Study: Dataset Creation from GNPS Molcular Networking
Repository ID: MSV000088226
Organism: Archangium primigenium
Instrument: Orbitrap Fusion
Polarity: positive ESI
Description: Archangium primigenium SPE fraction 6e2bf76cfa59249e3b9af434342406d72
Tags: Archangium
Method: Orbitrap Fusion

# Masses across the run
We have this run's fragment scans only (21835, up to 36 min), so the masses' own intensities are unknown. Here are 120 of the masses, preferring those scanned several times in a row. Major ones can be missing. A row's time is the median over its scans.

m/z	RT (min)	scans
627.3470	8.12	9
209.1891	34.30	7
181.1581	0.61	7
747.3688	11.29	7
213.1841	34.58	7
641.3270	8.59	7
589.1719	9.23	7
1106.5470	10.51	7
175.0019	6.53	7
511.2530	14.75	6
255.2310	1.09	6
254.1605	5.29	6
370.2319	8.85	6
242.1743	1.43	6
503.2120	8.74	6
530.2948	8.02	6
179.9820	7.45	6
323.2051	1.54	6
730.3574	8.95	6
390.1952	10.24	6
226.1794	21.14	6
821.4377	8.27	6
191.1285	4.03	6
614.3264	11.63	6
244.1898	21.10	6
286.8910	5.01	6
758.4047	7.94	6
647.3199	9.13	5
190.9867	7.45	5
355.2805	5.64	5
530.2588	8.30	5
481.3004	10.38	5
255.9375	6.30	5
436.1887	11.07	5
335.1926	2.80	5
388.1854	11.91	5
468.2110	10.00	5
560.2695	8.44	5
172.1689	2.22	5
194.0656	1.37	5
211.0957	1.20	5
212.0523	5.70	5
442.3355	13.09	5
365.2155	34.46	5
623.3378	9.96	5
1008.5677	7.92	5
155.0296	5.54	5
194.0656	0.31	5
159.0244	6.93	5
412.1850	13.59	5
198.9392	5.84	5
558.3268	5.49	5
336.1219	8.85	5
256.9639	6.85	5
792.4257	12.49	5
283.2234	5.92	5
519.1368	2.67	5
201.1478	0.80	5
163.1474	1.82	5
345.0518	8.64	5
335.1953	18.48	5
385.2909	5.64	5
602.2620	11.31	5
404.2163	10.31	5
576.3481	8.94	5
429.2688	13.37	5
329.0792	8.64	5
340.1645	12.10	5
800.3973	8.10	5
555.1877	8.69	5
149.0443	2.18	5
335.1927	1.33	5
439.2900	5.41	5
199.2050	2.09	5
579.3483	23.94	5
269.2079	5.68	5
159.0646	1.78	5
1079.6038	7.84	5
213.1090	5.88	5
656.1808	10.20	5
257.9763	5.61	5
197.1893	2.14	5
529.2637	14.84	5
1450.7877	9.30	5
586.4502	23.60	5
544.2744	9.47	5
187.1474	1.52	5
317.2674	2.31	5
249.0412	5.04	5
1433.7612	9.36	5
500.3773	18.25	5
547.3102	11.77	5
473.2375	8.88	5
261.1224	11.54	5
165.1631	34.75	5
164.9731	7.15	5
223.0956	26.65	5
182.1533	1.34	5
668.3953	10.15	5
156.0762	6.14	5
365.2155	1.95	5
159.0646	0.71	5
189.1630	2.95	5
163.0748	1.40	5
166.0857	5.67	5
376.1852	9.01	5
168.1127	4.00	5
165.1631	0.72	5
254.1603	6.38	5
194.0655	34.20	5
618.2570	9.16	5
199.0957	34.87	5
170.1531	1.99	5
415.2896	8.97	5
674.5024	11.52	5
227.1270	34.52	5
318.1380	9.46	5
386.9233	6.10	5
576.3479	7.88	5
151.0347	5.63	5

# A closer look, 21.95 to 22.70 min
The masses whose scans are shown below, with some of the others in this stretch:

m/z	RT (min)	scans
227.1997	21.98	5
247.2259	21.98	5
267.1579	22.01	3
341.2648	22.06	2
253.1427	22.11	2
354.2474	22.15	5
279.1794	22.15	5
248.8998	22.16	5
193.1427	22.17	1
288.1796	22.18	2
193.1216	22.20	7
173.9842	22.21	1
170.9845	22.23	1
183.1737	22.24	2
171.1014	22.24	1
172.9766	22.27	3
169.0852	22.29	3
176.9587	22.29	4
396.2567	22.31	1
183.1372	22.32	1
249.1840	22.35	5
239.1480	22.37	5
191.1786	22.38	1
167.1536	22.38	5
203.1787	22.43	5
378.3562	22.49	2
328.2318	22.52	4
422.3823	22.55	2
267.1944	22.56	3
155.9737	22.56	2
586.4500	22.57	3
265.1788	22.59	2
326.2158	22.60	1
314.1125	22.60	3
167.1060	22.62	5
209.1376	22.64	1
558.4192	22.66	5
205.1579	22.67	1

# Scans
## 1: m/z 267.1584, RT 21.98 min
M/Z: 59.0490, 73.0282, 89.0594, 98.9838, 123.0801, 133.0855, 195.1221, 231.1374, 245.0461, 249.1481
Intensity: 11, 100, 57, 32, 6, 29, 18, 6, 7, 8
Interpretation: Ion C15H23O4+, likely [M+H]+ of C15H22O4; structure open.
Peaks: m/z 59.0490 C3H7O+; m/z 73.0282 C3H5O2+; m/z 123.0801 C8H11O+; m/z 231.1374 C15H19O2+; m/z 249.1481 C15H21O3+

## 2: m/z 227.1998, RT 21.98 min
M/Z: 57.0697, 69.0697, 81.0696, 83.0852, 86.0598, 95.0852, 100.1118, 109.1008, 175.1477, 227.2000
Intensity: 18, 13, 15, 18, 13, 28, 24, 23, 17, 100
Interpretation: Ion C14H27O2+, likely [M+H]+ of C14H26O2; structure open.
Peaks: m/z 57.0697 C4H9+; m/z 69.0697 C5H9+; m/z 81.0696 C6H9+; m/z 83.0852 C6H11+; m/z 95.0852 C7H11+; m/z 109.1008 C8H13+; m/z 175.1477 C13H19+; m/z 227.2000 C14H27O2+ precursor

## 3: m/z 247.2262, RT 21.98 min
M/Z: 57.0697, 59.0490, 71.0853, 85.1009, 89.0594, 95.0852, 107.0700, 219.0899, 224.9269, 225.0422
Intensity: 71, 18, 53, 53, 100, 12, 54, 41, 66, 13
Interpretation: Ion C14H31O3+, likely [M+H]+ of C14H30O3; structure open.
Peaks: m/z 57.0697 C4H9+; m/z 59.0490 C3H7O+; m/z 71.0853 C5H11+; m/z 85.1009 C6H13+; m/z 95.0852 C7H11+; m/z 107.0700 C4H11O3+
Ranked candidates for C14H30O3 [M+H]+: 2-(2-decoxyethoxy)ethanol, CCCCCCCCCCOCCOCCO, p=0.13; something else, p=0.87

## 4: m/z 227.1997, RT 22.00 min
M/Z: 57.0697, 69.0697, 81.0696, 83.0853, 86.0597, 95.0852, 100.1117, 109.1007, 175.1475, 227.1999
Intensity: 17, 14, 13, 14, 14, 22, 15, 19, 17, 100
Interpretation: Ion C14H27O2+, likely [M+H]+ of C14H26O2; structure open.
Peaks: m/z 57.0697 C4H9+; m/z 69.0697 C5H9+; m/z 81.0696 C6H9+; m/z 83.0853 C6H11+; m/z 95.0852 C7H11+; m/z 109.1007 C8H13+; m/z 175.1475 C13H19+; m/z 227.1999 C14H27O2+ precursor

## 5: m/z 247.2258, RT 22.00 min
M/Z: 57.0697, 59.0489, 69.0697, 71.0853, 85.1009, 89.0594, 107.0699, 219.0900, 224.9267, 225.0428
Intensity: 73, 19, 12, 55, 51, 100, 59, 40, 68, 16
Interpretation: Ion C14H31O3+, likely [M+H]+ of C14H30O3; structure open.
Peaks: m/z 57.0697 C4H9+; m/z 59.0489 C3H7O+; m/z 69.0697 C5H9+; m/z 71.0853 C5H11+; m/z 85.1009 C6H13+; m/z 107.0699 C4H11O3+
Ranked candidates for C14H30O3 [M+H]+: 2-(2-decoxyethoxy)ethanol, CCCCCCCCCCOCCOCCO, p=0.13; something else, p=0.87

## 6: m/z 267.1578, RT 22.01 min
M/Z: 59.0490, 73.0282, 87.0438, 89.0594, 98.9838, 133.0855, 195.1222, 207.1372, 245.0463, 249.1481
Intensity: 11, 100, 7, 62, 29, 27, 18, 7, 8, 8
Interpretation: Ion formula C15H23O4+; adduct and structure open.
Peaks: m/z 59.0490 C3H7O+; m/z 73.0282 C3H5O2+; m/z 87.0438 C4H7O2+; m/z 207.1372 C13H19O2+; m/z 249.1481 C15H21O3+

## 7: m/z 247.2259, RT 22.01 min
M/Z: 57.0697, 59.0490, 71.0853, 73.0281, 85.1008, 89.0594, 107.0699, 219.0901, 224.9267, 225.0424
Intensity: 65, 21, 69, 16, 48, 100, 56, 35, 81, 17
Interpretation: Ion C14H31O3+, likely [M+H]+ of C14H30O3; structure open.
Peaks: m/z 57.0697 C4H9+; m/z 59.0490 C3H7O+; m/z 71.0853 C5H11+; m/z 73.0281 C3H5O2+; m/z 85.1008 C6H13+; m/z 107.0699 C4H11O3+
Ranked candidates for C14H30O3 [M+H]+: 2-(2-decoxyethoxy)ethanol, CCCCCCCCCCOCCOCCO, p=0.13; something else, p=0.87

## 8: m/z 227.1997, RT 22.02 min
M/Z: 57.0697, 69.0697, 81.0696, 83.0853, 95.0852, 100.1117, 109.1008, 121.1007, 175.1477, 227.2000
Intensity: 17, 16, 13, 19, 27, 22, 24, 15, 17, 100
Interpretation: Ion C14H27O2+, likely [M+H]+ of C14H26O2; structure open.
Peaks: m/z 57.0697 C4H9+; m/z 69.0697 C5H9+; m/z 81.0696 C6H9+; m/z 83.0853 C6H11+; m/z 95.0852 C7H11+; m/z 109.1008 C8H13+; m/z 121.1007 C9H13+; m/z 175.1477 C13H19+; m/z 227.2000 C14H27O2+ precursor

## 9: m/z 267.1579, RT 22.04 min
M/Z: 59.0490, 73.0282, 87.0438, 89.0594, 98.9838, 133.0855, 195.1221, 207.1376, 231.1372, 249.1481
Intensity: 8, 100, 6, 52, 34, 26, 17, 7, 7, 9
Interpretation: Ion C15H23O4+, likely [M+H]+ of C15H22O4; structure open.
Peaks: m/z 59.0490 C3H7O+; m/z 73.0282 C3H5O2+; m/z 87.0438 C4H7O2+; m/z 207.1376 C13H19O2+; m/z 231.1372 C15H19O2+; m/z 249.1481 C15H21O3+

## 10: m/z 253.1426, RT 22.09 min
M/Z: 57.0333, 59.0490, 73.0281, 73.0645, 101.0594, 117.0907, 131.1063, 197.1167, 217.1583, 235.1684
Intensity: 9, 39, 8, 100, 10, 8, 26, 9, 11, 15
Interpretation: Ion C14H21O4+, likely [M+H]+ of C14H20O4; structure open.
Peaks: m/z 57.0333 C3H5O+; m/z 59.0490 C3H7O+; m/z 73.0281 C3H5O2+; m/z 73.0645 C4H9O+; m/z 101.0594 C5H9O2+; m/z 117.0907 C6H13O2+; m/z 131.1063 C7H15O2+; m/z 197.1167 C11H17O3+

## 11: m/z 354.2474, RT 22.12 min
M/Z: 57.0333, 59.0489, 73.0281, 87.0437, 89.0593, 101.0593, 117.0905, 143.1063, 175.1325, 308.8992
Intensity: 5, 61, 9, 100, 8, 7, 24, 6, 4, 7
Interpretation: Ion C16H36NO7+, likely [M+NH4]+ of C16H32O7; structure open.
Peaks: m/z 57.0333 C3H5O+; m/z 59.0489 C3H7O+; m/z 73.0281 C3H5O2+; m/z 87.0437 C4H7O2+; m/z 89.0593 C4H9O2+; m/z 101.0593 C5H9O2+; m/z 117.0905 C6H13O2+; m/z 143.1063 C8H15O2+; m/z 175.1325 C9H19O3+

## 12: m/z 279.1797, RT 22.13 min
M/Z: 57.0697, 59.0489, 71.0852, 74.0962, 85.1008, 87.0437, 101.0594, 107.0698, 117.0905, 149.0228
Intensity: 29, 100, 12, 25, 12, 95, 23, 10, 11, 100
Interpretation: Ion formula C13H27O6+; adduct and structure open.
Peaks: m/z 57.0697 C4H9+; m/z 59.0489 C3H7O+; m/z 71.0852 C5H11+; m/z 85.1008 C6H13+; m/z 87.0437 C4H7O2+; m/z 101.0594 C5H9O2+; m/z 107.0698 C4H11O3+; m/z 117.0905 C6H13O2+

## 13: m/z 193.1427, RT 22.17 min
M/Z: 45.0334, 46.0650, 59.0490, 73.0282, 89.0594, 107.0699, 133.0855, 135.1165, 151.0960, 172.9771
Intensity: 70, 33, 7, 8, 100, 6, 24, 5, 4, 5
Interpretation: Ion C9H21O4+, likely [M+H]+ of C9H20O4; structure open.
Peaks: m/z 45.0334 C2H5O+; m/z 59.0490 C3H7O+; m/z 73.0282 C3H5O2+; m/z 89.0594 C4H9O2+; m/z 107.0699 C4H11O3+; m/z 133.0855 C6H13O3+; m/z 151.0960 C6H15O4+

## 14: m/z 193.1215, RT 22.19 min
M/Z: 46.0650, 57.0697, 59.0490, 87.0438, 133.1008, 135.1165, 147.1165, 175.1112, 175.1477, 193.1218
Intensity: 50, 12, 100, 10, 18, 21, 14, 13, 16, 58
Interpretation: Ion C12H17O2+, likely [M+H]+ of C12H16O2; structure open.
Peaks: m/z 57.0697 C4H9+; m/z 59.0490 C3H7O+; m/z 87.0438 C4H7O2+; m/z 133.1008 C10H13+; m/z 135.1165 C10H15+; m/z 147.1165 C11H15+; m/z 175.1112 C12H15O+; m/z 193.1218 C12H17O2+ precursor

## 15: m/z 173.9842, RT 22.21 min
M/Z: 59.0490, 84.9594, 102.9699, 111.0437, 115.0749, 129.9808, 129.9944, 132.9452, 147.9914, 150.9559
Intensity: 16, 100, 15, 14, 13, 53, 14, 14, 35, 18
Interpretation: Losses from the precursor: CO2 to 129.9944. No confident formula. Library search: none.

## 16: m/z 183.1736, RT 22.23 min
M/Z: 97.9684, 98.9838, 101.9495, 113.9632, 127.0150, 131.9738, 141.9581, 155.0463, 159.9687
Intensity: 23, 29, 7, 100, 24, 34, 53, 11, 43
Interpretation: Tentative composition C12H23O+. This spectrum alone may not be enough to confirm it. Some main peaks are unassigned, so the spectrum may be mixed.

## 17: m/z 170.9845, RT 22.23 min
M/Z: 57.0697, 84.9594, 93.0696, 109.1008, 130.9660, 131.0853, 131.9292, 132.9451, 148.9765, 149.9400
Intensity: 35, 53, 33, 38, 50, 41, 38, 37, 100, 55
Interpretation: No confident formula. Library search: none.

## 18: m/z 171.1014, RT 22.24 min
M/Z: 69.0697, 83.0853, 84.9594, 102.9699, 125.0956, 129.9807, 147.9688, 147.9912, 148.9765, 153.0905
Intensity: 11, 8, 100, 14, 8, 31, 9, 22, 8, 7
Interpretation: Tentative composition C9H15O3+. This ion alone may not settle the call. Some main peaks are unassigned, so the spectrum may be mixed.

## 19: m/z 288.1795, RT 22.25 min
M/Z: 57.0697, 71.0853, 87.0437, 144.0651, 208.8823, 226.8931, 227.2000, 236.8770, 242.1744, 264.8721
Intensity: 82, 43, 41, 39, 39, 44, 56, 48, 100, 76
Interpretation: Ion C14H26NO5+, likely [M+H]+ of C14H25NO5; structure open.
Peaks: m/z 57.0697 C4H9+; m/z 71.0853 C5H11+; m/z 87.0437 C4H7O2+; m/z 144.0651 C6H10NO3+; m/z 242.1744 C13H24NO3+

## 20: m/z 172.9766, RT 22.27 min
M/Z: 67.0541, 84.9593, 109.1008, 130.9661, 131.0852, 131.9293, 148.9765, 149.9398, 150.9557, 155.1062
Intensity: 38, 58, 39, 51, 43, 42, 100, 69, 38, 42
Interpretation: Likely iron adduct ion: FeC5H6N2Na+. A better scan would help confirm this.

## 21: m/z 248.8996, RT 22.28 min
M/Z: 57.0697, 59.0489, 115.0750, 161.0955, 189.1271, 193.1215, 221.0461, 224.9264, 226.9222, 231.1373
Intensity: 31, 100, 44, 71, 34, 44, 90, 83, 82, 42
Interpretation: No confident formula. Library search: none.

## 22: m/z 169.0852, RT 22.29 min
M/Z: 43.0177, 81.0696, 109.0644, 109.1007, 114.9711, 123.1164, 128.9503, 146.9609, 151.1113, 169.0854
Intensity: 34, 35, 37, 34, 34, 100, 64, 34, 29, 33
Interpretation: Ion C9H13O3+, likely [M+H]+ of C9H12O3; structure open.
Peaks: m/z 43.0177 C2H3O+; m/z 81.0696 C6H9+; m/z 109.0644 C7H9O+; m/z 169.0854 C9H13O3+ precursor

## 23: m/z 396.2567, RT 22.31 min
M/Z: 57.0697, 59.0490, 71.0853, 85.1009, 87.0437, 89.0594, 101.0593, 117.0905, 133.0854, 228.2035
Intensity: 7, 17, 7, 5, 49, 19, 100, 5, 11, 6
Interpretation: Low-mass fragments fit 133.0854 C6H13O3+, 117.0905 C6H13O2+, 101.0593 C5H9O2+, 89.0594 C4H9O2+, 87.0437 C4H7O2+, 85.1009 C6H13+, 71.0853 C5H11+, 59.0490 C3H7O+, 57.0697 C4H9+. Possible markers: 89.0594 (polyethylene glycol unit). Candidate ion formulas, none certain: C18H38NO8+ 0.32. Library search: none.

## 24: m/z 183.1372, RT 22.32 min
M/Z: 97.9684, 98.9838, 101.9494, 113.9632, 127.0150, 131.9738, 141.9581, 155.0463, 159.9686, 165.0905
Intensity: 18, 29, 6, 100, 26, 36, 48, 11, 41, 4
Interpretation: Ion C11H19O2+, likely [M+H]+ of C11H18O2; structure open. Some main peaks are unassigned, so the spectrum may be mixed.

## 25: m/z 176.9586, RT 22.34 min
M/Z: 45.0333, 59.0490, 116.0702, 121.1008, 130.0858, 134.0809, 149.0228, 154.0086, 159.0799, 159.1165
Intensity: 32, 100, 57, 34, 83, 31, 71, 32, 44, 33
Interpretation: No confident formula. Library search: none.

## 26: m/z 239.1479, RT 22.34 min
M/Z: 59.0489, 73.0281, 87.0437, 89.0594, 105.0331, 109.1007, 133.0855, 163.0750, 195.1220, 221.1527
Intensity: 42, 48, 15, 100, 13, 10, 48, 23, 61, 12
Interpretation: Tentatively pentaethylene glycol, OCCOCCOCCOCCOCCO or a related isomer (C10H22O6, [M+H]+).
Peaks: m/z 59.0489 C3H7O+; m/z 73.0281 C3H5O2+; m/z 87.0437 C4H7O2+; m/z 89.0594 C4H9O2+; m/z 105.0331 C7H5O+; m/z 109.1007 C8H13+; m/z 133.0855 C6H13O3+; m/z 195.1220 C8H19O5+
Ranked candidates for C10H22O6 [M+H]+: pentaethylene glycol, OCCOCCOCCOCCOCCO, p=0.42; something else, p=0.58

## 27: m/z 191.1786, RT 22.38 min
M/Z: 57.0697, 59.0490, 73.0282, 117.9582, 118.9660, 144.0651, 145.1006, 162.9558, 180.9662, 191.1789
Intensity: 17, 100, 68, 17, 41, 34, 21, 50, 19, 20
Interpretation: Tentative composition C14H23+. This spectrum alone may not be enough to confirm it. Some main peaks are unassigned, so the spectrum may be mixed.

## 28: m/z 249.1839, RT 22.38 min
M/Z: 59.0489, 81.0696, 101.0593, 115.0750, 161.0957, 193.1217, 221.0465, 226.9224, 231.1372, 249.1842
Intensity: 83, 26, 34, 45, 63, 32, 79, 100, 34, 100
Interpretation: Tentative composition C16H25O2+.
Peaks: m/z 59.0489 C3H7O+; m/z 81.0696 C6H9+; m/z 101.0593 C5H9O2+; m/z 115.0750 C6H11O2+; m/z 161.0957 C11H13O+; m/z 193.1217 C12H17O2+; m/z 249.1842 C16H25O2+ precursor

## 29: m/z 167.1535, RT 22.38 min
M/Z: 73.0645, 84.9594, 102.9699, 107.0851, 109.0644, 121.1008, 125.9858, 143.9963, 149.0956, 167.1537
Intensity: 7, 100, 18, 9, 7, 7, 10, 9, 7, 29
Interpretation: Tentative composition C10H19N2+. This spectrum alone may not be enough to confirm it. Some main peaks are unassigned, so the spectrum may be mixed.

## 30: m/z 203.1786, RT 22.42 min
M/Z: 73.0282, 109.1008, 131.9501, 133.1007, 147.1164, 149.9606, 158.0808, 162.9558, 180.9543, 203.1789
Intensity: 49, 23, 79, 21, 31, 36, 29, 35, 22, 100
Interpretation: Ion formula C15H23+; adduct and structure open. Some main peaks are unassigned, so the spectrum may be mixed.

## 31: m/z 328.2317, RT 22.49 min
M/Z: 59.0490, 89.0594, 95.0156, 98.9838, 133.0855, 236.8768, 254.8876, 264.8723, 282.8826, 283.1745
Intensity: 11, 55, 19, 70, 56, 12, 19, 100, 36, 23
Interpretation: Tentative composition C14H34NO7+. Some main peaks are unassigned, so the spectrum may be mixed.

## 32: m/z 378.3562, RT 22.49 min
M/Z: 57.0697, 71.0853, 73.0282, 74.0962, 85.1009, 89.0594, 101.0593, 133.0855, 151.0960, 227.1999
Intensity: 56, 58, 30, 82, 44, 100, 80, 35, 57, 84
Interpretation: Tentative composition C21H48NO4+.
Peaks: m/z 57.0697 C4H9+; m/z 71.0853 C5H11+; m/z 73.0282 C3H5O2+; m/z 85.1009 C6H13+; m/z 101.0593 C5H9O2+; m/z 151.0960 C6H15O4+

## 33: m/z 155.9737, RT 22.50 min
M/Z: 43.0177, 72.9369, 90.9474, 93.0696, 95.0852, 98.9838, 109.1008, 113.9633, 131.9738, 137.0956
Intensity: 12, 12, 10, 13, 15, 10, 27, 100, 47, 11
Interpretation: Likely iron adduct ion: FeC4H6NO2+.

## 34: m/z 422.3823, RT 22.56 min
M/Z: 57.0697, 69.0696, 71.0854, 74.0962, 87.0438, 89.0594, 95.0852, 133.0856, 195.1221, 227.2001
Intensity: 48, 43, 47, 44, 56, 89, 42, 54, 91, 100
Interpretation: Tentative composition C23H52NO5+.
Peaks: m/z 57.0697 C4H9+; m/z 69.0696 C5H9+; m/z 71.0854 C5H11+; m/z 87.0438 C4H7O2+; m/z 95.0852 C7H11+; m/z 195.1221 C8H19O5+; m/z 227.2001 C14H27O2+

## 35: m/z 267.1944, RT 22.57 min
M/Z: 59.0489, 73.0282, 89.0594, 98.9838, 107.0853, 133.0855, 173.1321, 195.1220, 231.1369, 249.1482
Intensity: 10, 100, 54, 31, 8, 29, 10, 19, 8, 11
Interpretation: Ion C16H27O3+, likely [M+H]+ of C16H26O3; structure open.
Peaks: m/z 59.0489 C3H7O+; m/z 73.0282 C3H5O2+; m/z 107.0853 C8H11+; m/z 173.1321 C13H17+

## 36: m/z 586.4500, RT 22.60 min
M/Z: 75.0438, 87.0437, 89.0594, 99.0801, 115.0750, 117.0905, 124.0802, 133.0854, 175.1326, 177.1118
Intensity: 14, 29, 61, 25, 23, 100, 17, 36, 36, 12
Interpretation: Ion C29H64NO10+, likely [M+NH4]+ of C29H60O10; structure open. Likely class: Organooxygen compounds.
Peaks: m/z 75.0438 C3H7O2+; m/z 87.0437 C4H7O2+; m/z 89.0594 C4H9O2+; m/z 99.0801 C6H11O+; m/z 115.0750 C6H11O2+; m/z 117.0905 C6H13O2+; m/z 133.0854 C6H13O3+; m/z 175.1326 C9H19O3+; m/z 177.1118 C8H17O4+

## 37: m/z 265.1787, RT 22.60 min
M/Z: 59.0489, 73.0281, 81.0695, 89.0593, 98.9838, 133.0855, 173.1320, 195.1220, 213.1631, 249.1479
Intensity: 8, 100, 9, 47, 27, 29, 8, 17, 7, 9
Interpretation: Ion C16H25O3+, likely [M+H]+ of C16H24O3; structure open.
Peaks: m/z 59.0489 C3H7O+; m/z 73.0281 C3H5O2+; m/z 81.0695 C6H9+; m/z 173.1320 C13H17+; m/z 249.1479 C15H21O3+

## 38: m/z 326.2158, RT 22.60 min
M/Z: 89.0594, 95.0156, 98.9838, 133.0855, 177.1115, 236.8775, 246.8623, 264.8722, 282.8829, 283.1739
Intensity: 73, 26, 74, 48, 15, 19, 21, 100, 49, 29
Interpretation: Low-mass fragments fit 133.0855 C6H13O3+, 89.0594 C4H9O2+. Possible markers: 133.0855 (polyethylene glycol unit), 89.0594 (polyethylene glycol unit). No confident formula. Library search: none.

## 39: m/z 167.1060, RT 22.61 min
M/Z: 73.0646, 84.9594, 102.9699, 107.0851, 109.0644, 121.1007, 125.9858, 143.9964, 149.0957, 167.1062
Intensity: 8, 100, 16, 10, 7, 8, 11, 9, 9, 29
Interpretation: Ion C10H15O2+, likely [M+H]+ of C10H14O2; structure open. Some main peaks are unassigned, so the spectrum may be mixed.

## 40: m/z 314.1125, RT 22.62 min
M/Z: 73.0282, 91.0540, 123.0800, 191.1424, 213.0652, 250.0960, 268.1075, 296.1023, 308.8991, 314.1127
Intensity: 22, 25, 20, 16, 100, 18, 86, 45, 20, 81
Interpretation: Tentatively CC(O)C(NC(=O)c1cc2c(cn1)[nH]c1ccccc12)C(=O)O or a related isomer (C16H15N3O4, [M+H]+).
Peaks: m/z 73.0282 C3H5O2+; m/z 91.0540 C7H7+; m/z 123.0800 C8H11O+; m/z 213.0652 C12H9N2O2+; m/z 250.0960 C15H12N3O+; m/z 268.1075 C15H14N3O2+; m/z 296.1023 C16H14N3O3+; m/z 314.1127 C16H16N3O4+ precursor
Ranked candidates for C16H15N3O4 [M+H]+: CC(O)C(NC(=O)c1cc2c(cn1)[nH]c1ccccc12)C(=O)O, p=0.31; something else, p=0.69

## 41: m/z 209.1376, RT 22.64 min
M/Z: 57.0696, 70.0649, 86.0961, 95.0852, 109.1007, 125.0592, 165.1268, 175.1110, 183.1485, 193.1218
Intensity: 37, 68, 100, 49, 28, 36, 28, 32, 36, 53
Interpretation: Low-mass fragments fit 86.0961 C5H12N+, 70.0649 C4H8N+, 57.0696 C4H9+. Possible markers: 86.0961 (leucine or isoleucine immonium), 70.0649 (proline immonium). No confident formula. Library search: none.

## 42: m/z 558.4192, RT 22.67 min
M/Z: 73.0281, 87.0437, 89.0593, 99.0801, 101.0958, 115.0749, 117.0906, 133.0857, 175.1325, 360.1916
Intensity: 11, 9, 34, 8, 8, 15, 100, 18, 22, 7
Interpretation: [M+NH4]+ of C27H56O10; probably PPG (9), CC(O)COC(C)COC(C)COC(C)COC(C)COC(C)COC(C)COC(C)COC(C)CO or a near isomer. Likely class: Organooxygen compounds.
Peaks: m/z 73.0281 C3H5O2+; m/z 87.0437 C4H7O2+; m/z 89.0593 C4H9O2+; m/z 99.0801 C6H11O+; m/z 101.0958 C6H13O+; m/z 115.0749 C6H11O2+; m/z 117.0906 C6H13O2+; m/z 133.0857 C6H13O3+; m/z 175.1325 C9H19O3+
Ranked candidates for C27H56O10 [M+NH4]+: PPG (9), CC(O)COC(C)COC(C)COC(C)COC(C)COC(C)COC(C)COC(C)COC(C)CO, p=0.21; something else, p=0.79

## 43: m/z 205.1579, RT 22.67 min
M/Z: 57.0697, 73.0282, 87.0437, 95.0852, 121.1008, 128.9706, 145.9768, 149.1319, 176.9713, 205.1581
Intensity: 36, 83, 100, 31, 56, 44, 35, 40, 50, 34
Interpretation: Ion formula C14H21O+; adduct and structure open.

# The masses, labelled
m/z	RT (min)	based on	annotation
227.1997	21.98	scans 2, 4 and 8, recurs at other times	probably C14H26O2 [M+H]+ (perhaps background, or a peak's tail)
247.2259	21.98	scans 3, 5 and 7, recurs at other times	probably C14H30O3 [M+H]+ (perhaps background, or a peak's tail)
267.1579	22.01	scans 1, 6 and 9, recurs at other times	probably C15H22O4 [M+H]+ (perhaps background, or a peak's tail)
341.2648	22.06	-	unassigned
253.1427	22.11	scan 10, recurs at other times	probably C14H20O4 [M+H]+ (perhaps background, or a peak's tail)
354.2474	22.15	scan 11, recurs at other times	probably C16H32O7 [M+NH4]+ (perhaps background, or a peak's tail)
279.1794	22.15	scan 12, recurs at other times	C13H27O6+ (perhaps background, or a peak's tail)
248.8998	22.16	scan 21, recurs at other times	unassigned (perhaps background, or a peak's tail)
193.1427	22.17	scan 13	probably C9H20O4 [M+H]+
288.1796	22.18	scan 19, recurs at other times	probably C14H25NO5 [M+H]+ (perhaps background, or a peak's tail)
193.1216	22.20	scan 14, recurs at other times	probably C12H16O2 [M+H]+ (perhaps background, or a peak's tail)
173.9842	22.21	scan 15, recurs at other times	unassigned (perhaps background, or a peak's tail)
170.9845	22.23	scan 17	unassigned
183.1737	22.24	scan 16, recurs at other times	tentatively C12H23O+ (the spectrum may be mixed) (perhaps background, or a peak's tail)
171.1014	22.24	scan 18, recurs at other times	tentatively C9H15O3+ (the spectrum may be mixed) (perhaps background, or a peak's tail)
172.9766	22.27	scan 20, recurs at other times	probably an iron adduct ion (perhaps background, or a peak's tail)
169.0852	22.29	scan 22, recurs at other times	probably C9H12O3 [M+H]+ (perhaps background, or a peak's tail)
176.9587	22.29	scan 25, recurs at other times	unassigned (perhaps background, or a peak's tail)
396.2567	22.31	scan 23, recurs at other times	unassigned (perhaps background, or a peak's tail)
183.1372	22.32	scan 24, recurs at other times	probably C11H18O2 [M+H]+ (the spectrum may be mixed) (perhaps background, or a peak's tail)
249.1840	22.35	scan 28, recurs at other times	tentatively C16H25O2+ (perhaps background, or a peak's tail)
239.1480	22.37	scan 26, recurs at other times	tentatively pentaethylene glycol or an isomer, C10H22O6 [M+H]+, usually a lab contaminant (perhaps background, or a peak's tail)
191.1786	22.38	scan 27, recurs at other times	tentatively C14H23+ (the spectrum may be mixed) (perhaps background, or a peak's tail)
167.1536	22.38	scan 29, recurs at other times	tentatively C10H19N2+ (the spectrum may be mixed) (perhaps background, or a peak's tail)
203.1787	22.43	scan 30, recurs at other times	probably C15H23+ (the spectrum may be mixed) (perhaps background, or a peak's tail)
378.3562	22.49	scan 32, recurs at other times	tentatively C21H48NO4+ (perhaps background, or a peak's tail)
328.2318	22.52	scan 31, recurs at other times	tentatively C14H34NO7+ (the spectrum may be mixed) (perhaps background, or a peak's tail)
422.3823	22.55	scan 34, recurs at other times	tentatively C23H52NO5+ (perhaps background, or a peak's tail)
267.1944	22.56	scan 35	probably C16H26O3 [M+H]+
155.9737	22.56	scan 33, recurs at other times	probably an iron adduct ion (perhaps background, or a peak's tail)
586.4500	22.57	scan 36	probably C29H60O10 [M+NH4]+
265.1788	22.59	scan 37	probably C16H24O3 [M+H]+
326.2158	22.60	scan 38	unassigned
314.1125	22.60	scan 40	tentatively CC(O)C(NC(=O)c1cc2c(cn1)[nH]c1ccccc12)C(=O)O or an isomer, C16H15N3O4 [M+H]+
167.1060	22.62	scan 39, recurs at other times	probably C10H14O2 [M+H]+ (the spectrum may be mixed) (perhaps background, or a peak's tail)
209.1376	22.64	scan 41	unassigned
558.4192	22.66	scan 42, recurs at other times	likely PPG (9) or an isomer, C27H56O10 [M+NH4]+, usually a lab contaminant (perhaps background, or a peak's tail)
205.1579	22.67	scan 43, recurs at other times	probably C14H21O+ (perhaps background, or a peak's tail)